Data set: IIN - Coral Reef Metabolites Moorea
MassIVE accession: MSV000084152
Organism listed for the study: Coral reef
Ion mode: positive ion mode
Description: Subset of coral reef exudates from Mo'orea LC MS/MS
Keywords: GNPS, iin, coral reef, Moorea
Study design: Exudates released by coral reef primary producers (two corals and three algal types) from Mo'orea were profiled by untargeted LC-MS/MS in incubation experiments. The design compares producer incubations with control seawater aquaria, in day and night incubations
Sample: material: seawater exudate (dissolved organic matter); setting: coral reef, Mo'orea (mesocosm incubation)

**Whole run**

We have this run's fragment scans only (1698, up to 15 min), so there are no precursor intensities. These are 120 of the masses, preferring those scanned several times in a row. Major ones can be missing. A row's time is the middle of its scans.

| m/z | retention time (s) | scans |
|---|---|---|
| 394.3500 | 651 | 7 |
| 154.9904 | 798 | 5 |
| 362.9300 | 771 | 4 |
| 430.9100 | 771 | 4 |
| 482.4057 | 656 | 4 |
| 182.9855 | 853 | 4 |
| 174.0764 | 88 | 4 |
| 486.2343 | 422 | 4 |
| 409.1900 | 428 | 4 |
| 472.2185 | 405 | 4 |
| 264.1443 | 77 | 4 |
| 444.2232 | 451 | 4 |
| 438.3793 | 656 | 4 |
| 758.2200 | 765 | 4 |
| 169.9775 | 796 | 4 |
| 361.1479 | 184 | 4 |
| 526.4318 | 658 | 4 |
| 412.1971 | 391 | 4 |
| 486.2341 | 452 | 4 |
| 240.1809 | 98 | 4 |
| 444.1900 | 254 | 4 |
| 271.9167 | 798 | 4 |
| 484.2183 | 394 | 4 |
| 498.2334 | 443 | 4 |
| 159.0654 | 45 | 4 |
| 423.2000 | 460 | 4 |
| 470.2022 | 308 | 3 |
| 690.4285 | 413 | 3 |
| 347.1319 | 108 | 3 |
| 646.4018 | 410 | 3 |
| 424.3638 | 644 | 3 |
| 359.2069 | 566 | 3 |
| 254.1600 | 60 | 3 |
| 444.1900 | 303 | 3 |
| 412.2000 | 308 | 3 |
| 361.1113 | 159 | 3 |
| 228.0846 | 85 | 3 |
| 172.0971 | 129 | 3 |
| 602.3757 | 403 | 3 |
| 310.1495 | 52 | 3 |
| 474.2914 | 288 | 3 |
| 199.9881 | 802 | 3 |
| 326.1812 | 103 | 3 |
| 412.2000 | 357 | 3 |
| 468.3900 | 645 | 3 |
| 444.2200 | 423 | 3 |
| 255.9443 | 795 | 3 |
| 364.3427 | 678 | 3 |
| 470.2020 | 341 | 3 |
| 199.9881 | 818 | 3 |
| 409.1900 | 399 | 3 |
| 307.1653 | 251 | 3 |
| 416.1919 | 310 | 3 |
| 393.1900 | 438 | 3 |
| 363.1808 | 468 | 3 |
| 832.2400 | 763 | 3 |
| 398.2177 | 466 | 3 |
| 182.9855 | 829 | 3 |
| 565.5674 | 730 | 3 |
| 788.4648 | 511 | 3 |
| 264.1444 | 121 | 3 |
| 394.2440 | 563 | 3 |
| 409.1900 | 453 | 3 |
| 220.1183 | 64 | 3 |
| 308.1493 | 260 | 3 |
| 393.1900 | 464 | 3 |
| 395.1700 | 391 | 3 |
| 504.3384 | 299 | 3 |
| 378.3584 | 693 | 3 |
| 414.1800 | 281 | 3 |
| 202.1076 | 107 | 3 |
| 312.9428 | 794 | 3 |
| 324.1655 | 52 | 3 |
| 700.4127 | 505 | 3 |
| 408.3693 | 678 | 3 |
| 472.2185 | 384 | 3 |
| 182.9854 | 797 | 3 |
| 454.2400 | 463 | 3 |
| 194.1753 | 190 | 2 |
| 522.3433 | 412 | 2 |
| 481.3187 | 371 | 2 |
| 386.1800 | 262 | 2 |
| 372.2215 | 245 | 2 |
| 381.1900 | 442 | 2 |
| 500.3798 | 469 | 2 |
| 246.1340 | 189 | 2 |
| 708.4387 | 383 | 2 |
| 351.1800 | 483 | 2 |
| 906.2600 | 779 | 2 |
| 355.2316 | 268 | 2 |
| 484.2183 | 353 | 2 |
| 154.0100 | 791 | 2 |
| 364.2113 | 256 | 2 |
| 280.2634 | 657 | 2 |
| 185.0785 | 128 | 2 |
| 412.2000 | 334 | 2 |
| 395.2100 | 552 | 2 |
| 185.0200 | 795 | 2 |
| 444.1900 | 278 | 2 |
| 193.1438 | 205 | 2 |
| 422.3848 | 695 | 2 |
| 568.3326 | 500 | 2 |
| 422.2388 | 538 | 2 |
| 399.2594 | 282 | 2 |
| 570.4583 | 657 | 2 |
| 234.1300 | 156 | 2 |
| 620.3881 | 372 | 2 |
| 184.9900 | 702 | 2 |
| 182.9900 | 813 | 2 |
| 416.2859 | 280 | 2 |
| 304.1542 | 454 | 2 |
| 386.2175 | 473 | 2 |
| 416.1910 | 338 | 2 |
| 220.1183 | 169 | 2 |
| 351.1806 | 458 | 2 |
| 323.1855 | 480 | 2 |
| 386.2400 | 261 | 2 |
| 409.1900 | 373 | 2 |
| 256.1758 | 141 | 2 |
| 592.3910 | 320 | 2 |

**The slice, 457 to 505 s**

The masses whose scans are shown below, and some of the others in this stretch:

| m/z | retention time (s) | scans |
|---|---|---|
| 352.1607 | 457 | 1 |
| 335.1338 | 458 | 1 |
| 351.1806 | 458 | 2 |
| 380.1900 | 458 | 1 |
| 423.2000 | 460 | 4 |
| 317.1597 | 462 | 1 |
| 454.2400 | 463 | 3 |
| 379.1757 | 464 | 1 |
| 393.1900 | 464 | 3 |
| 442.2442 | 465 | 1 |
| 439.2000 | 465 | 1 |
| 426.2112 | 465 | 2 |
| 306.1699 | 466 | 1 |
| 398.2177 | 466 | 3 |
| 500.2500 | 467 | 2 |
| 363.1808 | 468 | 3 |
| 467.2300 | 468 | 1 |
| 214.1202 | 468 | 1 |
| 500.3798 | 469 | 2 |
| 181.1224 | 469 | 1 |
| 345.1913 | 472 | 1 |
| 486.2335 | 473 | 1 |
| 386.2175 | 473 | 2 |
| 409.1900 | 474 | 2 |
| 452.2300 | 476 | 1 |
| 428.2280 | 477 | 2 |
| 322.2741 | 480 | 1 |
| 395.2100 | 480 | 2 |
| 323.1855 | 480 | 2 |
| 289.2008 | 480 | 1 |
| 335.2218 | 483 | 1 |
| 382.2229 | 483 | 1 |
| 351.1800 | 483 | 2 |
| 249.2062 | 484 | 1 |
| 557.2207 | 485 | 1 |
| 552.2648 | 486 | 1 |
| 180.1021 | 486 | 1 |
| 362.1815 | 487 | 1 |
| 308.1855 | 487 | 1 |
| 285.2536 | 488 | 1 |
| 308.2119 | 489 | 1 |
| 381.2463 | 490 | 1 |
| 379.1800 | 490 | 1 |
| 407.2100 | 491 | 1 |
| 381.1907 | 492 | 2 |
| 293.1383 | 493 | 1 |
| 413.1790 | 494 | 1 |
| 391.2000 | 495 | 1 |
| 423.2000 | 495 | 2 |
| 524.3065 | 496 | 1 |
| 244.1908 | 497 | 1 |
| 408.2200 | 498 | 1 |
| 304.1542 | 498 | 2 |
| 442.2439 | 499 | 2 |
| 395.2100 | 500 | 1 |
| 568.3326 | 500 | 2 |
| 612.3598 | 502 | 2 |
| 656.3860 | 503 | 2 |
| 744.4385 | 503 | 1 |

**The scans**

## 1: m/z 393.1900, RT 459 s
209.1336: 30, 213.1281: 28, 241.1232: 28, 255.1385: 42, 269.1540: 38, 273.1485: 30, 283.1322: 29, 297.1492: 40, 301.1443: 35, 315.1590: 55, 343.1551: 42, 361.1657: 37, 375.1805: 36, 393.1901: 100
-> Likely formula C21H28O7 ([M+H]+, ion C21H29O7+).
Peak assignments:
  m/z 393.1901 C21H29O7+ precursor
  m/z 375.1805 C21H27O6+
  m/z 361.1657 C20H25O6+
  m/z 343.1551 C20H23O5+
  m/z 315.1590 C19H23O4+
  m/z 301.1443 C18H21O4+
  m/z 297.1492 C19H21O3+
  m/z 283.1322 C18H19O3+
  m/z 273.1485 C17H21O3+
  m/z 269.1540 C18H21O2+
  m/z 255.1385 C17H19O2+
  m/z 241.1232 C16H17O2+
  m/z 213.1281 C15H17O+
  m/z 209.1336 C16H17+

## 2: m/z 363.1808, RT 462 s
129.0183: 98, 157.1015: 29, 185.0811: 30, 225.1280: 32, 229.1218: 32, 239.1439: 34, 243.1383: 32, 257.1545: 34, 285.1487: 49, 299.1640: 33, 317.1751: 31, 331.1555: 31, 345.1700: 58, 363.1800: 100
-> Ion formula C20H27O6+; adduct and structure open.
Peak assignments:
  m/z 363.1800 C20H27O6+ precursor
  m/z 345.1700 C20H25O5+
  m/z 331.1555 C19H23O5+
  m/z 317.1751 C19H25O4+
  m/z 299.1640 C19H23O3+
  m/z 285.1487 C18H21O3+
  m/z 257.1545 C17H21O2+
  m/z 243.1383 C16H19O2+
  m/z 239.1439 C17H19O+
  m/z 229.1218 C15H17O2+
  m/z 225.1280 C16H17O+
  m/z 185.0811 C9H13O4+
  m/z 157.1015 C12H13+
  m/z 129.0183 C5H5O4+

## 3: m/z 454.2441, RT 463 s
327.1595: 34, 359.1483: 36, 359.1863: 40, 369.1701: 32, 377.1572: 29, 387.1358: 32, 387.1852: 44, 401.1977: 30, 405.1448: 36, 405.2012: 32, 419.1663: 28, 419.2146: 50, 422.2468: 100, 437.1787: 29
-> Likely formula C23H32O8 ([M+NH4]+, ion C23H36NO8+).

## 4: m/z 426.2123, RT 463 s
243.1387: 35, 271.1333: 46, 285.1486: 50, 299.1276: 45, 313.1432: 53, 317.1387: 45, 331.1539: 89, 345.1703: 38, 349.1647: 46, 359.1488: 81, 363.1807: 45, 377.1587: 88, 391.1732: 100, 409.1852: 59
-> Likely formula C21H28O8 ([M+NH4]+, ion C21H32NO8+).
Peak assignments:
  m/z 409.1852 C21H29O8+
  m/z 377.1587 C20H25O7+
  m/z 363.1807 C20H27O6+
  m/z 359.1488 C20H23O6+
  m/z 349.1647 C19H25O6+
  m/z 345.1703 C20H25O5+
  m/z 331.1539 C19H23O5+
  m/z 317.1387 C18H21O5+
  m/z 313.1432 C19H21O4+
  m/z 299.1276 C18H19O4+
  m/z 285.1486 C18H21O3+
  m/z 243.1387 C16H19O2+

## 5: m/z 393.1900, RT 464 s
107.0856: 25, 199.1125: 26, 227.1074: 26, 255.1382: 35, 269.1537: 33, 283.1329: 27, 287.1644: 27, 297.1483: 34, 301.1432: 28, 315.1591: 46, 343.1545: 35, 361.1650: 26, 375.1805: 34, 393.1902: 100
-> Likely formula C21H28O7 ([M+H]+, ion C21H29O7+).
Peak assignments:
  m/z 393.1902 C21H29O7+ precursor
  m/z 375.1805 C21H27O6+
  m/z 361.1650 C20H25O6+
  m/z 343.1545 C20H23O5+
  m/z 315.1591 C19H23O4+
  m/z 301.1432 C18H21O4+
  m/z 297.1483 C19H21O3+
  m/z 287.1644 C18H23O3+
  m/z 283.1329 C18H19O3+
  m/z 269.1537 C18H21O2+
  m/z 255.1382 C17H19O2+
  m/z 227.1074 C15H15O2+
  m/z 199.1125 C14H15O+
  m/z 107.0856 C8H11+

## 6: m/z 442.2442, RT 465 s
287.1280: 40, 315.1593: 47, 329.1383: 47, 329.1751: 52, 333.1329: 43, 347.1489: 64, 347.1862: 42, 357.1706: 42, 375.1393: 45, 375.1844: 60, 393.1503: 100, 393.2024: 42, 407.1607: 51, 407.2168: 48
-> Likely formula C22H32O8 ([M+NH4]+, ion C22H36NO8+). Much of the strong signal is not assigned to this ion.

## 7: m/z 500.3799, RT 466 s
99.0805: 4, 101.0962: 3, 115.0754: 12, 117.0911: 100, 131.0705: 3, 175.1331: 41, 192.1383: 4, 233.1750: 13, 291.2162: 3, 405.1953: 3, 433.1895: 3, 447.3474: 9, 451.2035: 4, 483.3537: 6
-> Likely PPG (8), CC(O)COC(C)COC(C)COC(C)COC(C)COC(C)COC(C)COC(C)CO (C24H50O9, [M+NH4]+).
Peak assignments:
  m/z 483.3537 C24H51O9+
  m/z 233.1750 C12H25O4+
  m/z 175.1331 C9H19O3+
  m/z 117.0911 C6H13O2+
  m/z 115.0754 C6H11O2+
  m/z 99.0805 C6H11O+
Possible structures for C24H50O9 [M+NH4]+ (probability):
  PPG (8), CC(O)COC(C)COC(C)COC(C)COC(C)COC(C)COC(C)COC(C)CO: 0.75
  OCCCOCCCOCCCOCCCOCCCOCCCOCCCOCCCO: 0.05
  CC(O)COC(C)COC(C)COC(C)COCC(C)OCC(C)OCC(C)OCC(C)O: 0.04
  something else: 0.16

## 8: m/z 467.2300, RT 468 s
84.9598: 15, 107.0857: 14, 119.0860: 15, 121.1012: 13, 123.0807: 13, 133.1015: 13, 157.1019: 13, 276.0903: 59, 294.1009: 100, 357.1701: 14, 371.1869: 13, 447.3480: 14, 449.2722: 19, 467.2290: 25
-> Low-mass fragments fit 157.1019 C12H13+, 133.1015 C10H13+, 123.0807 C8H11O+, 121.1012 C9H13+, 119.0860 C9H11+, 107.0857 C8H11+.

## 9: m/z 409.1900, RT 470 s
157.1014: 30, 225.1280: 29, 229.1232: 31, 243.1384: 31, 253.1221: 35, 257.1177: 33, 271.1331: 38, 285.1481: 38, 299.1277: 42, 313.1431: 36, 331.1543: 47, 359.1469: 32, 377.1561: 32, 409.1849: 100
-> Probably not a sample metabolite as such: calcium adduct ion, CaC17H36NO5Cl+.

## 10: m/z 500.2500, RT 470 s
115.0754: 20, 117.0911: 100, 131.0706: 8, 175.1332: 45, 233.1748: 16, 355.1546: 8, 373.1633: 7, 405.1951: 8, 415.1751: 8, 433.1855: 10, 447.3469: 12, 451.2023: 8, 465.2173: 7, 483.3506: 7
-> Best ion formula, uncertain: C24H38NO10+. This spectrum alone may not be enough to confirm it.
Peak assignments:
  m/z 433.1855 C23H29O8+
  m/z 415.1751 C23H27O7+
  m/z 355.1546 C21H23O5+
  m/z 233.1748 C12H25O4+
  m/z 175.1332 C9H19O3+
  m/z 131.0706 C6H11O3+
  m/z 117.0911 C6H13O2+
  m/z 115.0754 C6H11O2+

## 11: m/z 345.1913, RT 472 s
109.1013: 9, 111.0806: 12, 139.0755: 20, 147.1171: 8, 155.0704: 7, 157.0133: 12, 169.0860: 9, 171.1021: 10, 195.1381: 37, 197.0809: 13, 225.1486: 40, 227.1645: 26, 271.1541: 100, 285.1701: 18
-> Likely formula C17H28O7 ([M+H]+, ion C17H29O7+).
Peak assignments:
  m/z 285.1701 C15H25O5+
  m/z 271.1541 C14H23O5+
  m/z 227.1645 C13H23O3+
  m/z 225.1486 C13H21O3+
  m/z 197.0809 C10H13O4+
  m/z 195.1381 C12H19O2+
  m/z 171.1021 C9H15O3+
  m/z 169.0860 C9H13O3+
  m/z 157.0133 C6H5O5+
  m/z 155.0704 C8H11O3+
  m/z 147.1171 C11H15+
  m/z 139.0755 C8H11O2+
  m/z 111.0806 C7H11O+
  m/z 109.1013 C8H13+

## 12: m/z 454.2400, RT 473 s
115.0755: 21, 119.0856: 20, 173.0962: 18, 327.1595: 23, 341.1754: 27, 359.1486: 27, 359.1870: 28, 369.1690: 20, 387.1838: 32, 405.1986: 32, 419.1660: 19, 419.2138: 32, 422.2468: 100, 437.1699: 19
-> Low-mass fragments fit 119.0856 C9H11+, 115.0755 C6H11O2+.

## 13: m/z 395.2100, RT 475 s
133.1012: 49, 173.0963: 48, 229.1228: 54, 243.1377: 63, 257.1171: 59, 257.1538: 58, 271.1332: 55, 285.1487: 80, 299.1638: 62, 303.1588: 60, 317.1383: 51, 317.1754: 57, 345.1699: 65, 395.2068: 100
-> Probably not a sample metabolite as such: calcium adduct ion, CaC15H35N2O7+.

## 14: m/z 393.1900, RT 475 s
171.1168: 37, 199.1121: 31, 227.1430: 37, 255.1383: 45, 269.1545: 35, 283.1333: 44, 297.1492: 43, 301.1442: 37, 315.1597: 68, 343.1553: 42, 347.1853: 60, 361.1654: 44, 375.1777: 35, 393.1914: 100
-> Likely formula C21H28O7 ([M+H]+, ion C21H29O7+).
Peak assignments:
  m/z 393.1914 C21H29O7+ precursor
  m/z 361.1654 C20H25O6+
  m/z 347.1853 C20H27O5+
  m/z 343.1553 C20H23O5+
  m/z 315.1597 C19H23O4+
  m/z 301.1442 C18H21O4+
  m/z 297.1492 C19H21O3+
  m/z 283.1333 C18H19O3+
  m/z 269.1545 C18H21O2+
  m/z 255.1383 C17H19O2+
  m/z 227.1430 C16H19O+
  m/z 199.1121 C14H15O+
  m/z 171.1168 C13H15+

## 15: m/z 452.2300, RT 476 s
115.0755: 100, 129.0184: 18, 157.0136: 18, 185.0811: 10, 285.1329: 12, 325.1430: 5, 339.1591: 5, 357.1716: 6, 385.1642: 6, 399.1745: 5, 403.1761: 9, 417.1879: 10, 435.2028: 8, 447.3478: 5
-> Best ion formula, uncertain: C23H34NO8+.
Peak assignments:
  m/z 435.2028 C23H31O8+
  m/z 403.1761 C22H27O7+
  m/z 385.1642 C22H25O6+
  m/z 339.1591 C21H23O4+
  m/z 325.1430 C20H21O4+
  m/z 285.1329 C14H21O6+
  m/z 185.0811 C9H13O4+
  m/z 157.0136 C6H5O5+
  m/z 129.0184 C5H5O4+
  m/z 115.0755 C6H11O2+

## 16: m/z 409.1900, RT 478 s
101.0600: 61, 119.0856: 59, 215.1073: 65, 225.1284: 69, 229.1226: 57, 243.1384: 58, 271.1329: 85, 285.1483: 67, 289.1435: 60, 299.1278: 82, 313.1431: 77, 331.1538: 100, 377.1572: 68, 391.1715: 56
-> Probably not a sample metabolite as such: calcium adduct ion, CaC17H36NO5Cl+.

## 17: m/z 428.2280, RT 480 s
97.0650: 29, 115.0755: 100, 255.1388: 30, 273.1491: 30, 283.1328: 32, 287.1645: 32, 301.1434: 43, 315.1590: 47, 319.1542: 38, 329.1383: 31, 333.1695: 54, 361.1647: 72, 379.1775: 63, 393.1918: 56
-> Likely formula C21H30O8 ([M+NH4]+, ion C21H34NO8+).
Peak assignments:
  m/z 393.1918 C21H29O7+
  m/z 361.1647 C20H25O6+
  m/z 333.1695 C19H25O5+
  m/z 329.1383 C19H21O5+
  m/z 319.1542 C18H23O5+
  m/z 315.1590 C19H23O4+
  m/z 301.1434 C18H21O4+
  m/z 287.1645 C18H23O3+
  m/z 283.1328 C18H19O3+
  m/z 115.0755 C6H11O2+
  m/z 97.0650 C6H9O+

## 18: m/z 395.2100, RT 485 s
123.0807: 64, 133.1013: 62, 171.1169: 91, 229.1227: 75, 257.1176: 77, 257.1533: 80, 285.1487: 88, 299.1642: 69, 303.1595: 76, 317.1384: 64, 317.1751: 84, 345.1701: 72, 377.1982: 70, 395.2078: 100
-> Probably not a sample metabolite as such: calcium adduct ion, CaC18H33N3O4+.

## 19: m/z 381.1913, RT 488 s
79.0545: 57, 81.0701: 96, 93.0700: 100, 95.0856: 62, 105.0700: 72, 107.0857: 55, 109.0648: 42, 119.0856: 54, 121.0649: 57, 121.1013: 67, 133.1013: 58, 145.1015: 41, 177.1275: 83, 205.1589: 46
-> Best ion formula, uncertain: C20H29O7+.
Peak assignments:
  m/z 205.1589 C14H21O+
  m/z 177.1275 C12H17O+
  m/z 145.1015 C11H13+
  m/z 133.1013 C10H13+
  m/z 121.1013 C9H13+
  m/z 121.0649 C8H9O+
  m/z 119.0856 C9H11+
  m/z 109.0648 C7H9O+
  m/z 107.0857 C8H11+
  m/z 105.0700 C8H9+
  m/z 95.0856 C7H11+
  m/z 93.0700 C7H9+
  m/z 81.0701 C6H9+
  m/z 79.0545 C6H7+

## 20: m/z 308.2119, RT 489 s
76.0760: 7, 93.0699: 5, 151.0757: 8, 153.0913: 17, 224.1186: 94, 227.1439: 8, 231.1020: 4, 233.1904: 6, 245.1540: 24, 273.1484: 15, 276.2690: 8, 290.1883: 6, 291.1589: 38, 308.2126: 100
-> Low-mass fragments fit 93.0699 C7H9+, 76.0760 C3H10NO+.

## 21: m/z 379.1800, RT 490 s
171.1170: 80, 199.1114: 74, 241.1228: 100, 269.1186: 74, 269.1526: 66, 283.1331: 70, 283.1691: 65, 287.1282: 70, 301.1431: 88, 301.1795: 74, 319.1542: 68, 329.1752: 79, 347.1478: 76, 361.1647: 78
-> Probably not a sample metabolite as such: calcium adduct ion, CaC16H34NO4Cl+.

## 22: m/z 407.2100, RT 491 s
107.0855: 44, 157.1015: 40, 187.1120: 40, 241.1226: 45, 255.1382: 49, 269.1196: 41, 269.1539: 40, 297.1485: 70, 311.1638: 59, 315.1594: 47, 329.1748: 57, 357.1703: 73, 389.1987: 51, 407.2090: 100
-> Probably not a sample metabolite as such: calcium adduct ion, CaC16H36N4O3Cl+.

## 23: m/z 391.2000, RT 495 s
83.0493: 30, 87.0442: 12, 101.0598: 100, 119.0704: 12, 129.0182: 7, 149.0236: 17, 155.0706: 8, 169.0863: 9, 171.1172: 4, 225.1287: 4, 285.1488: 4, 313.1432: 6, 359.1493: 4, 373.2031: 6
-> Low-mass fragments fit 155.0706 C8H11O3+, 119.0704 C5H11O3+, 101.0598 C5H9O2+, 87.0442 C4H7O2+, 83.0493 C5H7O+.

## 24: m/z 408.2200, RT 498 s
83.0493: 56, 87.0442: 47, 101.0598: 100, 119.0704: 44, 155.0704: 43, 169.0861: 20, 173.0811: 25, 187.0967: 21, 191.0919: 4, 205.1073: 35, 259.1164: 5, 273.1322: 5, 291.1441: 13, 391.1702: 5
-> Low-mass fragments fit 173.0811 C8H13O4+, 155.0704 C8H11O3+, 119.0704 C5H11O3+, 101.0598 C5H9O2+, 87.0442 C4H7O2+, 83.0493 C5H7O+.

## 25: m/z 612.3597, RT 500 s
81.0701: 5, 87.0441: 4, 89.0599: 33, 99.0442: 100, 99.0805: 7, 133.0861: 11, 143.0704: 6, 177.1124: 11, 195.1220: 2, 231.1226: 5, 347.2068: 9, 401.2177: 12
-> Likely formula C28H50O13 ([M+NH4]+, ion C28H54NO13+).
Peak assignments:
  m/z 347.2068 C17H31O7+
  m/z 231.1226 C11H19O5+
  m/z 177.1124 C8H17O4+
  m/z 143.0704 C7H11O3+
  m/z 133.0861 C6H13O3+
  m/z 99.0805 C6H11O+
  m/z 99.0442 C5H7O2+
  m/z 89.0599 C4H9O2+
  m/z 87.0441 C4H7O2+
  m/z 81.0701 C6H9+

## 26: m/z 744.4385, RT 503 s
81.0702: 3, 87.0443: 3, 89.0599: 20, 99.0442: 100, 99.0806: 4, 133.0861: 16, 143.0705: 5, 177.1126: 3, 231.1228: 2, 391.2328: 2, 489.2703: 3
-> Likely formula C34H62O16 ([M+NH4]+, ion C34H66NO16+).
Peak assignments:
  m/z 143.0705 C7H11O3+
  m/z 133.0861 C6H13O3+
  m/z 99.0442 C5H7O2+
  m/z 89.0599 C4H9O2+

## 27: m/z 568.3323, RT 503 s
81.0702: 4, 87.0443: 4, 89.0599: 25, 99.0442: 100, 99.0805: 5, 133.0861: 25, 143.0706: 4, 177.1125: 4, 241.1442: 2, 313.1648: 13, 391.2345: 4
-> Likely formula C26H46O12 ([M+NH4]+, ion C26H50NO12+).
Peak assignments:
  m/z 391.2345 C19H35O8+
  m/z 143.0706 C7H11O3+
  m/z 133.0861 C6H13O3+
  m/z 99.0805 C6H11O+
  m/z 99.0442 C5H7O2+
  m/z 89.0599 C4H9O2+
  m/z 81.0702 C6H9+

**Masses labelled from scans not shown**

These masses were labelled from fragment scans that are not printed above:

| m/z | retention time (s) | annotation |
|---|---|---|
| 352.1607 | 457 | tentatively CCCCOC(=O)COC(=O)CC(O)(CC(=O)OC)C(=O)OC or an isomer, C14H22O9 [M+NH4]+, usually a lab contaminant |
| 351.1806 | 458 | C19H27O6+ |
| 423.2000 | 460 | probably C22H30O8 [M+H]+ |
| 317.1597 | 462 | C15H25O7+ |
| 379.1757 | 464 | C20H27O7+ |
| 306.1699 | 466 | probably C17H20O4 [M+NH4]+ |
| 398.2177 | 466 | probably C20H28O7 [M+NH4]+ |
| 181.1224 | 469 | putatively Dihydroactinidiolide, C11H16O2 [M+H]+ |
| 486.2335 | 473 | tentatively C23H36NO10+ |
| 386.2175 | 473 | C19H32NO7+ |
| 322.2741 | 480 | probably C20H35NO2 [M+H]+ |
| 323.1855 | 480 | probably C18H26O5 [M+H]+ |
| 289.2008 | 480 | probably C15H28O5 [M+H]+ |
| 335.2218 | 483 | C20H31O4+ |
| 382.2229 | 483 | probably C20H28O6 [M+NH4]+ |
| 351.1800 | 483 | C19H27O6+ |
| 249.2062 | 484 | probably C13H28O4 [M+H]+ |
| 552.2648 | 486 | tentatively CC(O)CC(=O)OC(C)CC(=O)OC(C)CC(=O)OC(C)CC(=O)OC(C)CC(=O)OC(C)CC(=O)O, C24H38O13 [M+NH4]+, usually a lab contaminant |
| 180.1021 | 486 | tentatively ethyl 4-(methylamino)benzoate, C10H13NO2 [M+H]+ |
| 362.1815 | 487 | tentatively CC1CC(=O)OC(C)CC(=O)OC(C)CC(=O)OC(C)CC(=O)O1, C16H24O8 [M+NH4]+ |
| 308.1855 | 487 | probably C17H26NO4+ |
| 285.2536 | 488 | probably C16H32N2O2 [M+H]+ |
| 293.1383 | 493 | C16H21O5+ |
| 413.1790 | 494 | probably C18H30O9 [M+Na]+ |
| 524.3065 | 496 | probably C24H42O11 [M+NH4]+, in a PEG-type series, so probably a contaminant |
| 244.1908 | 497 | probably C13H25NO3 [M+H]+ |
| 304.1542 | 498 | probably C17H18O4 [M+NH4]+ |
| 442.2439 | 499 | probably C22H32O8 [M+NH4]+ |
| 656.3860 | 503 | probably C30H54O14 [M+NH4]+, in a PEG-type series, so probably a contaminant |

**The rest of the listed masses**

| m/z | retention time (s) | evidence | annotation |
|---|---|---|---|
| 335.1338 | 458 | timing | probably [M+H]+ of the molecule that gives 352.1607 (tentatively CCCCOC(=O)COC(=O)CC(O)(CC(=O)OC)C(=O)OC or an isomer), usually a lab contaminant |
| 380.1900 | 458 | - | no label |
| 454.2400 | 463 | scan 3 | probably C23H32O8 [M+NH4]+ |
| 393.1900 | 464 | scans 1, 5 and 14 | probably C21H28O7 [M+H]+ |
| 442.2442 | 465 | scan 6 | probably C22H32O8 [M+NH4]+ (the spectrum may be mixed) |
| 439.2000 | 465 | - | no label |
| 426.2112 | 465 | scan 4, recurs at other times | probably C21H28O8 [M+NH4]+ (perhaps background, or a peak's tail) |
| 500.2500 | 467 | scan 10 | tentatively C24H38NO10+ |
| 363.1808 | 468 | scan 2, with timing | probably [M+H-H2O]+ of the molecule that gives 398.2177 (C20H28O7) |
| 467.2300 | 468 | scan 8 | no label |
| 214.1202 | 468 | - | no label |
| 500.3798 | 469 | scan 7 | likely PPG (8), C24H50O9 [M+NH4]+, usually a lab contaminant |
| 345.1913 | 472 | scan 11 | probably C17H28O7 [M+H]+ |
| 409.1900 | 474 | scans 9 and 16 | probably a calcium adduct ion |
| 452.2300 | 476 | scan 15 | tentatively C23H34NO8+ |
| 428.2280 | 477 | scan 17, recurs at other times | probably C21H30O8 [M+NH4]+ (perhaps background, or a peak's tail) |
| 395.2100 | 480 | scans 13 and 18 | probably a calcium adduct ion |
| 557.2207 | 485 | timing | probably [M+Na]+ of the molecule that gives 552.2648 (C24H38O13), usually a lab contaminant |
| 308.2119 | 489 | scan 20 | no label |
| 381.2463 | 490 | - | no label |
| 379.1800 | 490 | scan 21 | probably a calcium adduct ion |
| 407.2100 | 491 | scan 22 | probably a calcium adduct ion |
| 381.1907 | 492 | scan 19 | tentatively C20H29O7+ |
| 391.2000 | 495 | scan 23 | no label |
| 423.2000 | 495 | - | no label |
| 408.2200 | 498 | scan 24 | no label |
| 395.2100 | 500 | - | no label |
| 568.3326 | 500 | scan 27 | probably C26H46O12 [M+NH4]+, in a PEG-type series, so probably a contaminant |
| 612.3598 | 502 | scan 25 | probably C28H50O13 [M+NH4]+, in a PEG-type series, so probably a contaminant |
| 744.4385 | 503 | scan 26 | probably C34H62O16 [M+NH4]+, in a PEG-type series, so probably a contaminant |

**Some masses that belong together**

- At 457 s, 2 masses probably come from one molecule, tentatively CCCCOC(=O)COC(=O)CC(O)(CC(=O)OC)C(=O)OC or an isomer (C14H22O9), usually a lab contaminant: 352.1607 [M+NH4]+ and 335.1338 [M+H]+.
- At 466 s, 2 masses probably come from one molecule, C20H28O7: 398.2177 [M+NH4]+ and 363.1808 [M+H-H2O]+.
- At 486 s, 2 masses probably come from one molecule, tentatively CC(O)CC(=O)OC(C)CC(=O)OC(C)CC(=O)OC(C)CC(=O)OC(C)CC(=O)OC(C)CC(=O)O (C24H38O13), usually a lab contaminant: 552.2648 [M+NH4]+ and 557.2207 [M+Na]+.